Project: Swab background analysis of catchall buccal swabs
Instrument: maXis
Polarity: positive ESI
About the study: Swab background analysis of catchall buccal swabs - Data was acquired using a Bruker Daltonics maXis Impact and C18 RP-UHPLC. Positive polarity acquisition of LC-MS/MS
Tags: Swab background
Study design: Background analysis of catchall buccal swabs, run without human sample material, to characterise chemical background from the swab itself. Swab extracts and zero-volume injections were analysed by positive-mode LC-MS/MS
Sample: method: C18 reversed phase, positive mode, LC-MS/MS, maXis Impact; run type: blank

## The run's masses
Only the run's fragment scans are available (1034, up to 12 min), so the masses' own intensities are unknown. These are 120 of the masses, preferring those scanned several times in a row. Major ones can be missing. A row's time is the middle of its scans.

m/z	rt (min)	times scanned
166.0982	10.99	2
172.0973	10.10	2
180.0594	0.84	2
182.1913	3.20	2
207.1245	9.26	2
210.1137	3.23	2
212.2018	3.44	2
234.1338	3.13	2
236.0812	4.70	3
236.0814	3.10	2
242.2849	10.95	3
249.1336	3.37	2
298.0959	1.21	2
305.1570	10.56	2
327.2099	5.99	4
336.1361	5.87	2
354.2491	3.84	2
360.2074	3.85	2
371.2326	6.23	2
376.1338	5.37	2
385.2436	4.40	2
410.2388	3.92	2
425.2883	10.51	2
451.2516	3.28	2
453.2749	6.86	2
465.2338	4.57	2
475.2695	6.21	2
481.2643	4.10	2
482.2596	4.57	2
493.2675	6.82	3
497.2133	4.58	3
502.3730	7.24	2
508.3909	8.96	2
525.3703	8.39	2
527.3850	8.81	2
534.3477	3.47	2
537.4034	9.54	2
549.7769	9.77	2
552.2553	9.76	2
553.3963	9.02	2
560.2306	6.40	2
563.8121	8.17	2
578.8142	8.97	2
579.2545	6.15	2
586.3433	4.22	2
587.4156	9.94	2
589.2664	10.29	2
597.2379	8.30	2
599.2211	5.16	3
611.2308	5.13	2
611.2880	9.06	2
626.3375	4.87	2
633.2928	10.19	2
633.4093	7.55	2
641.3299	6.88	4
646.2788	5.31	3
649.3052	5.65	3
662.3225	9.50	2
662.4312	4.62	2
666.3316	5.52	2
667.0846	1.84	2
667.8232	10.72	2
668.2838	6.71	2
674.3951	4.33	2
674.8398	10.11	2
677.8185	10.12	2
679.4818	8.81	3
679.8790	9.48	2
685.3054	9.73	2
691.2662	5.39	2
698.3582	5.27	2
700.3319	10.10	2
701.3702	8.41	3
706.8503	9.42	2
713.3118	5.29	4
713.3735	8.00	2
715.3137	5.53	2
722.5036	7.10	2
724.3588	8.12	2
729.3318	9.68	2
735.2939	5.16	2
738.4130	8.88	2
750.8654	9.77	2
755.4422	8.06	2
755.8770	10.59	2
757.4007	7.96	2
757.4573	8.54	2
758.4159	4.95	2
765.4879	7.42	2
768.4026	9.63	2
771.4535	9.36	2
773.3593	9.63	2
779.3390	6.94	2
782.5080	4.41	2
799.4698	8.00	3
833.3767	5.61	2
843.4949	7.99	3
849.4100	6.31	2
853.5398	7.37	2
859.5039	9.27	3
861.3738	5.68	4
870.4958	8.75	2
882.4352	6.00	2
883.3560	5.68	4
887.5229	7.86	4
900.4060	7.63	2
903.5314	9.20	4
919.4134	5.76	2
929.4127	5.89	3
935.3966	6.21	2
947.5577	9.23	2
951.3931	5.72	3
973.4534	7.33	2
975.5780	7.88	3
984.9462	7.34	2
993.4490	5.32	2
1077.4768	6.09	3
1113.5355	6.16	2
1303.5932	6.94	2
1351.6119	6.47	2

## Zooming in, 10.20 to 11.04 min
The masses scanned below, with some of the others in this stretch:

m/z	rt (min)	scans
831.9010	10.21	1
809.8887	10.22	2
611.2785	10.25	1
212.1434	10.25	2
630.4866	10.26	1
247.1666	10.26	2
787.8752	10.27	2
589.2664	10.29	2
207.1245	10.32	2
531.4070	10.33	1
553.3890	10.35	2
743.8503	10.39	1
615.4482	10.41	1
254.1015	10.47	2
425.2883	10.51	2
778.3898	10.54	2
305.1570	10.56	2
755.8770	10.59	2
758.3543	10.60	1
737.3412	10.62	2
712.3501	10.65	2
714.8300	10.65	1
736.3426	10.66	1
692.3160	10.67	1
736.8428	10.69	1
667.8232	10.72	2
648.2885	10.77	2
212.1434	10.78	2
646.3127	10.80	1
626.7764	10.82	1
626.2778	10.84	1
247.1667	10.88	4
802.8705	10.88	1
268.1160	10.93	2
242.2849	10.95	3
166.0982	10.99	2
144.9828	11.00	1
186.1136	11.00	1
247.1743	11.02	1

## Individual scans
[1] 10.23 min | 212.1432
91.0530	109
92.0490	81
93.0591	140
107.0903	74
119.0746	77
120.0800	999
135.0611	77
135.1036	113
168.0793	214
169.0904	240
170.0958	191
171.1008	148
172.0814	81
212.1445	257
Likely formula C15H17N ([M+H]+, ion C15H18N+). Estimated probability 0.92. Likely class: Benzene and substituted derivatives.
Assigned peaks:
  m/z 91.0530 C7H7+
  m/z 92.0490 C6H6N+
  m/z 120.0800 C8H10N+
  m/z 168.0793 C12H10N+
  m/z 170.0958 C12H12N+
  m/z 212.1445 C15H18N+ precursor
Candidates for C15H17N [M+H]+, with the chance of each:
  0.29 N-phenyl-4-propan-2-ylaniline, CC(C)c1ccc(Nc2ccccc2)cc1
  0.71 not listed

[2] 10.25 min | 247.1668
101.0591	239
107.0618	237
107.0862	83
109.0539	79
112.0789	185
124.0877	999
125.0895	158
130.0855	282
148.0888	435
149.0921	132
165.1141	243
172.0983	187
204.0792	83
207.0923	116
Best ion formula, uncertain: C12H19N6+. A better scan would help confirm this. Estimated probability 0.86.
Assigned peaks:
  m/z 107.0618 C6H7N2+
  m/z 107.0862 C8H11+
  m/z 124.0877 C6H10N3+
  m/z 148.0888 C8H10N3+
  m/z 165.1141 C8H13N4+

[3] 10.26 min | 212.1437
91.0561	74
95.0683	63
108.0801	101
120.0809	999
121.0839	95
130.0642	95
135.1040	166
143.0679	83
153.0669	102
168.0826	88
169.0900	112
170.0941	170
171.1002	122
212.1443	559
Best ion formula, uncertain: C15H18N+. Estimated probability 0.66.
Assigned peaks:
  m/z 91.0561 C7H7+
  m/z 108.0801 C7H10N+
  m/z 120.0809 C8H10N+
  m/z 130.0642 C9H8N+
  m/z 168.0826 C12H10N+
  m/z 212.1443 C15H18N+ precursor
Candidates, with the chance of each:
  0.14 N-phenyl-4-propan-2-ylaniline, CC(C)c1ccc(Nc2ccccc2)cc1 as [M+H]+
  0.06 benzyl-dimethyl-phenylazanium, C[N+](C)(Cc1ccccc1)c1ccccc1 as [M]+
  0.80 not listed

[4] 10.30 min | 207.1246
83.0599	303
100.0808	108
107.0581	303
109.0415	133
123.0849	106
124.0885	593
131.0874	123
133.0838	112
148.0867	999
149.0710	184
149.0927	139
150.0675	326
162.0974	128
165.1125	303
Best ion formula, uncertain: C10H15N4O+. A better scan would help confirm this. Estimated probability 0.71.
Assigned peaks:
  m/z 83.0599 C4H7N2+
  m/z 109.0415 C5H5N2O+
  m/z 148.0867 C8H10N3+
  m/z 149.0710 C8H9N2O+
  m/z 150.0675 C7H8N3O+
  m/z 165.1125 C8H13N4+

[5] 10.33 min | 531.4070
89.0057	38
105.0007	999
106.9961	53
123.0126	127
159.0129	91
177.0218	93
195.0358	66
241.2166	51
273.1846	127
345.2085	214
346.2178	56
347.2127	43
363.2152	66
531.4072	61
Likely formula C30H58O5S ([M+H]+, ion C30H59O5S+). Estimated probability 0.94. Likely class: Carboxylic acids and derivatives.
Assigned peaks:
  m/z 105.0007 C3H5O2S+
  m/z 123.0126 C3H7O3S+
  m/z 159.0129 C6H7O3S+
  m/z 177.0218 C6H9O4S+
  m/z 241.2166 C15H29O2+
  m/z 273.1846 C18H25O2+
  m/z 345.2085 C18H33O4S+
  m/z 531.4072 C30H59O5S+ precursor
Candidates for C30H58O5S [M+H]+, with the chance of each:
  0.21 Didodecyl 3,3'-sulphinylbispropionate, CCCCCCCCCCCCOC(=O)CC[S+]([O-])CCC(=O)OCCCCCCCCCCCC
  0.12 CCCCCCCCCCCCOC(=O)CCSCCC(=O)OCCCCCCC(O)CCCCC
  0.67 not listed

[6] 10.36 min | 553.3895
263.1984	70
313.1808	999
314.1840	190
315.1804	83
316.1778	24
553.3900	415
Comes out with scan 5, and together they fit one molecule, C30H58O5S, as [M+H]+ there and [M+Na]+ here. So this ion is probably C30H58NaO5S+.
Candidates for C30H58O5S [M+Na]+, with the chance of each:
  0.37 Didodecyl 3,3'-sulphinylbispropionate, CCCCCCCCCCCCOC(=O)CC[S+]([O-])CCC(=O)OCCCCCCCCCCCC
  0.63 not listed

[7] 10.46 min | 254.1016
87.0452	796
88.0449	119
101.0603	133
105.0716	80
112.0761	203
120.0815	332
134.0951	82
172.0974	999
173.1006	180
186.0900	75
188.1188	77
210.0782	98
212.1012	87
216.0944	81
Ranked ion formulas (unconfirmed): C12H16NO5+, score 0.68. Assuming C12H16NO5+: fragment formulas: 210.0782 C10H12NO4+, 172.0974 C8H14NO3+, 134.0951 C9H12N+, 120.0815 C8H10N+, 112.0761 C6H10NO+, 105.0716 C8H9+, 101.0603 C5H9O2+, 87.0452 C4H7O2+.

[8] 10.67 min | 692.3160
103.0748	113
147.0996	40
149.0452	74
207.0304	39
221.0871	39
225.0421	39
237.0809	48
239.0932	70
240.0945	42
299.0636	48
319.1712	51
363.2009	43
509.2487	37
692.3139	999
Not annotated.

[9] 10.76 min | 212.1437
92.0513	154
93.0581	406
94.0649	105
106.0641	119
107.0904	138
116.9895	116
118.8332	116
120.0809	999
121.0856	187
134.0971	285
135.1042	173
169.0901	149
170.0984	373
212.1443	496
Likely formula C15H17N ([M+H]+, ion C15H18N+). Estimated probability 0.83.
Assigned peaks:
  m/z 92.0513 C6H6N+
  m/z 94.0649 C6H8N+
  m/z 106.0641 C7H8N+
  m/z 120.0809 C8H10N+
  m/z 134.0971 C9H12N+
  m/z 170.0984 C12H12N+
  m/z 212.1443 C15H18N+ precursor
Candidates for C15H17N [M+H]+, with the chance of each:
  0.20 N-phenyl-4-propan-2-ylaniline, CC(C)c1ccc(Nc2ccccc2)cc1
  0.05 4-(4-phenylbutyl)pyridine, c1ccc(CCCCc2ccncc2)cc1
  0.75 not listed

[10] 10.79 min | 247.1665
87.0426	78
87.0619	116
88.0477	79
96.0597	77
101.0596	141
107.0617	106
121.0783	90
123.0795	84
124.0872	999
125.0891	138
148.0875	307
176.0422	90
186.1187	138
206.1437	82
Best ion formula, uncertain: C12H19N6+. A better scan would help confirm this. Estimated probability 0.69.
Assigned peaks:
  m/z 107.0617 C6H7N2+
  m/z 124.0872 C6H10N3+
  m/z 148.0875 C8H10N3+

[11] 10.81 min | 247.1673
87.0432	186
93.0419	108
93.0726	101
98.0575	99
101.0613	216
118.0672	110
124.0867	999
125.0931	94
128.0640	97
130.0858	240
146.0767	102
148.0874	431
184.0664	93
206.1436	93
Best ion formula, uncertain: C12H19N6+. A better scan would help confirm this. Estimated probability 0.67.
Assigned peaks:
  m/z 124.0867 C6H10N3+
  m/z 148.0874 C8H10N3+

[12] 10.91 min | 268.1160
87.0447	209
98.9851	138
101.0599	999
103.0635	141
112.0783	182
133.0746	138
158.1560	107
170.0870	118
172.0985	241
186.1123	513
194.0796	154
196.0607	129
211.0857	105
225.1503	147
Low-mass fragments fit 87.0447 C4H7O2+.

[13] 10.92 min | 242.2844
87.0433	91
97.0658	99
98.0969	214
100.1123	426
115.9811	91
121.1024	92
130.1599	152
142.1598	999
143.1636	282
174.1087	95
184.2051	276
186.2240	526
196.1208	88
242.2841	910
Composition C16H36N+; not identified further. Estimated probability 0.99. Likely class: Organonitrogen compounds.
Assigned peaks:
  m/z 100.1123 C6H14N+
  m/z 130.1599 C8H20N+
  m/z 142.1598 C9H20N+
  m/z 184.2051 C12H26N+
  m/z 186.2240 C12H28N+
  m/z 242.2841 C16H36N+ precursor

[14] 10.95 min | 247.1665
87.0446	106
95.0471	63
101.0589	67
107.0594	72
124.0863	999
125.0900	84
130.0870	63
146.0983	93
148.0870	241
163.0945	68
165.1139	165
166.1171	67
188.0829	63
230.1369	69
Best ion formula, uncertain: C12H19N6+. A better scan would help confirm this. Estimated probability 0.72.
Assigned peaks:
  m/z 107.0594 C6H7N2+
  m/z 124.0863 C6H10N3+
  m/z 148.0870 C8H10N3+
  m/z 165.1139 C8H13N4+

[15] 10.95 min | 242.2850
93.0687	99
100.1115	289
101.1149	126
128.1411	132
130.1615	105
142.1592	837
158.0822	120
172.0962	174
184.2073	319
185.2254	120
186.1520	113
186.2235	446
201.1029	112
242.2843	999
Composition C16H36N+; not identified further. Estimated probability 0.98. Likely class: Organonitrogen compounds.
Assigned peaks:
  m/z 100.1115 C6H14N+
  m/z 142.1592 C9H20N+
  m/z 184.2073 C12H26N+
  m/z 185.2254 C13H29+
  m/z 186.2235 C12H28N+
  m/z 242.2843 C16H36N+ precursor

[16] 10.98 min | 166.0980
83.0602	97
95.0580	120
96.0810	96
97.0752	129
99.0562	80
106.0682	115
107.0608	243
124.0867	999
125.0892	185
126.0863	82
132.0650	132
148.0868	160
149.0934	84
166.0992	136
Best ion formula, uncertain: C8H12N3O+. Estimated probability 0.60.
Assigned peaks:
  m/z 83.0602 C4H7N2+
  m/z 96.0810 C6H10N+
  m/z 97.0752 C5H9N2+
  m/z 99.0562 C4H7N2O+
  m/z 107.0608 C6H7N2+
  m/z 124.0867 C6H10N3+
  m/z 148.0868 C8H10N3+
  m/z 166.0992 C8H12N3O+ precursor

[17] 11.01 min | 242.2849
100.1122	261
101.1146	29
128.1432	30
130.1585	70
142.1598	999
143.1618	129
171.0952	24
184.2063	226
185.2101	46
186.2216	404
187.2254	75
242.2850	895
Tetrabutylammonium, CCCC[N+](CCCC)(CCCC)CCCC or a close isomer (C16H36N, [M]+). Estimated probability 0.95. Likely class: Organonitrogen compounds.
Assigned peaks:
  m/z 100.1122 C6H14N+
  m/z 130.1585 C8H20N+
  m/z 142.1598 C9H20N+
  m/z 184.2063 C12H26N+
  m/z 186.2216 C12H28N+
  m/z 242.2850 C16H36N+ precursor
Candidates for C16H36N [M]+, with the chance of each:
  0.48 Tetrabutylammonium, CCCC[N+](CCCC)(CCCC)CCCC
  0.52 not listed

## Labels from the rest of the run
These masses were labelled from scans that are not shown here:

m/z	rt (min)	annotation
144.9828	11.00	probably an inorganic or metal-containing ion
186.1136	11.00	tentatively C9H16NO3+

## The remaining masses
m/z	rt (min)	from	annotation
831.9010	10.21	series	probably an ethoxylated polymer, in a series with steps of C2H4O
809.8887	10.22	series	probably an ethoxylated polymer, in a series with steps of C2H4O
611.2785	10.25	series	probably an ethoxylated polymer, in a series with steps of C2H4O
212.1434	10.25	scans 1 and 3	probably C15H17N [M+H]+
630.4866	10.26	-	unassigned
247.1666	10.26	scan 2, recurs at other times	tentatively C12H19N6+ (perhaps background, or a peak's tail)
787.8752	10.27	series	probably an ethoxylated polymer, in a series with steps of C2H4O
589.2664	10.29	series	probably an ethoxylated polymer, in a series with steps of C2H4O
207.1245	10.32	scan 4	tentatively C10H15N4O+
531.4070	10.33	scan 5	probably C30H58O5S [M+H]+
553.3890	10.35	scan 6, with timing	probably [M+Na]+ of the molecule that gives 531.4070 (C30H58O5S)
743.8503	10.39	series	probably an ethoxylated polymer, in a series with steps of C2H4O
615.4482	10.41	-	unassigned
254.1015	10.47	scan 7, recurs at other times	unassigned (perhaps background, or a peak's tail)
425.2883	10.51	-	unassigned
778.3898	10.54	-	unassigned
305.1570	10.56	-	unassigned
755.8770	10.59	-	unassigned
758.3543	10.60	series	probably an ethoxylated polymer, in a series with steps of C2H4O
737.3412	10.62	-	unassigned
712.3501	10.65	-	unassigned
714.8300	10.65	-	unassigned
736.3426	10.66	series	probably an ethoxylated polymer, in a series with steps of C2H4O
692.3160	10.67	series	probably an ethoxylated polymer, in a series with steps of C2H4O
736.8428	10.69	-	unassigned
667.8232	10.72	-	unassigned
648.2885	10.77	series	probably an ethoxylated polymer, in a series with steps of C2H4O
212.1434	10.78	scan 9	probably C15H17N [M+H]+
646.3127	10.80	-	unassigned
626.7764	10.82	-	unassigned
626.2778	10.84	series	probably an ethoxylated polymer, in a series with steps of C2H4O
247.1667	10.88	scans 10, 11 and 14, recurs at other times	tentatively C12H19N6+ (perhaps background, or a peak's tail)
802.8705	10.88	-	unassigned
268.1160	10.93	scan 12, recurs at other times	unassigned (perhaps background, or a peak's tail)
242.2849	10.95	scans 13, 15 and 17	Tetrabutylammonium or an isomer, C16H36N [M]+, usually a lab contaminant
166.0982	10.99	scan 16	tentatively C8H12N3O+
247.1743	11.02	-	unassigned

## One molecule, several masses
- At 10.33 min, 2 masses probably come from one molecule, C30H58O5S: 531.4070 [M+H]+ and 553.3890 [M+Na]+.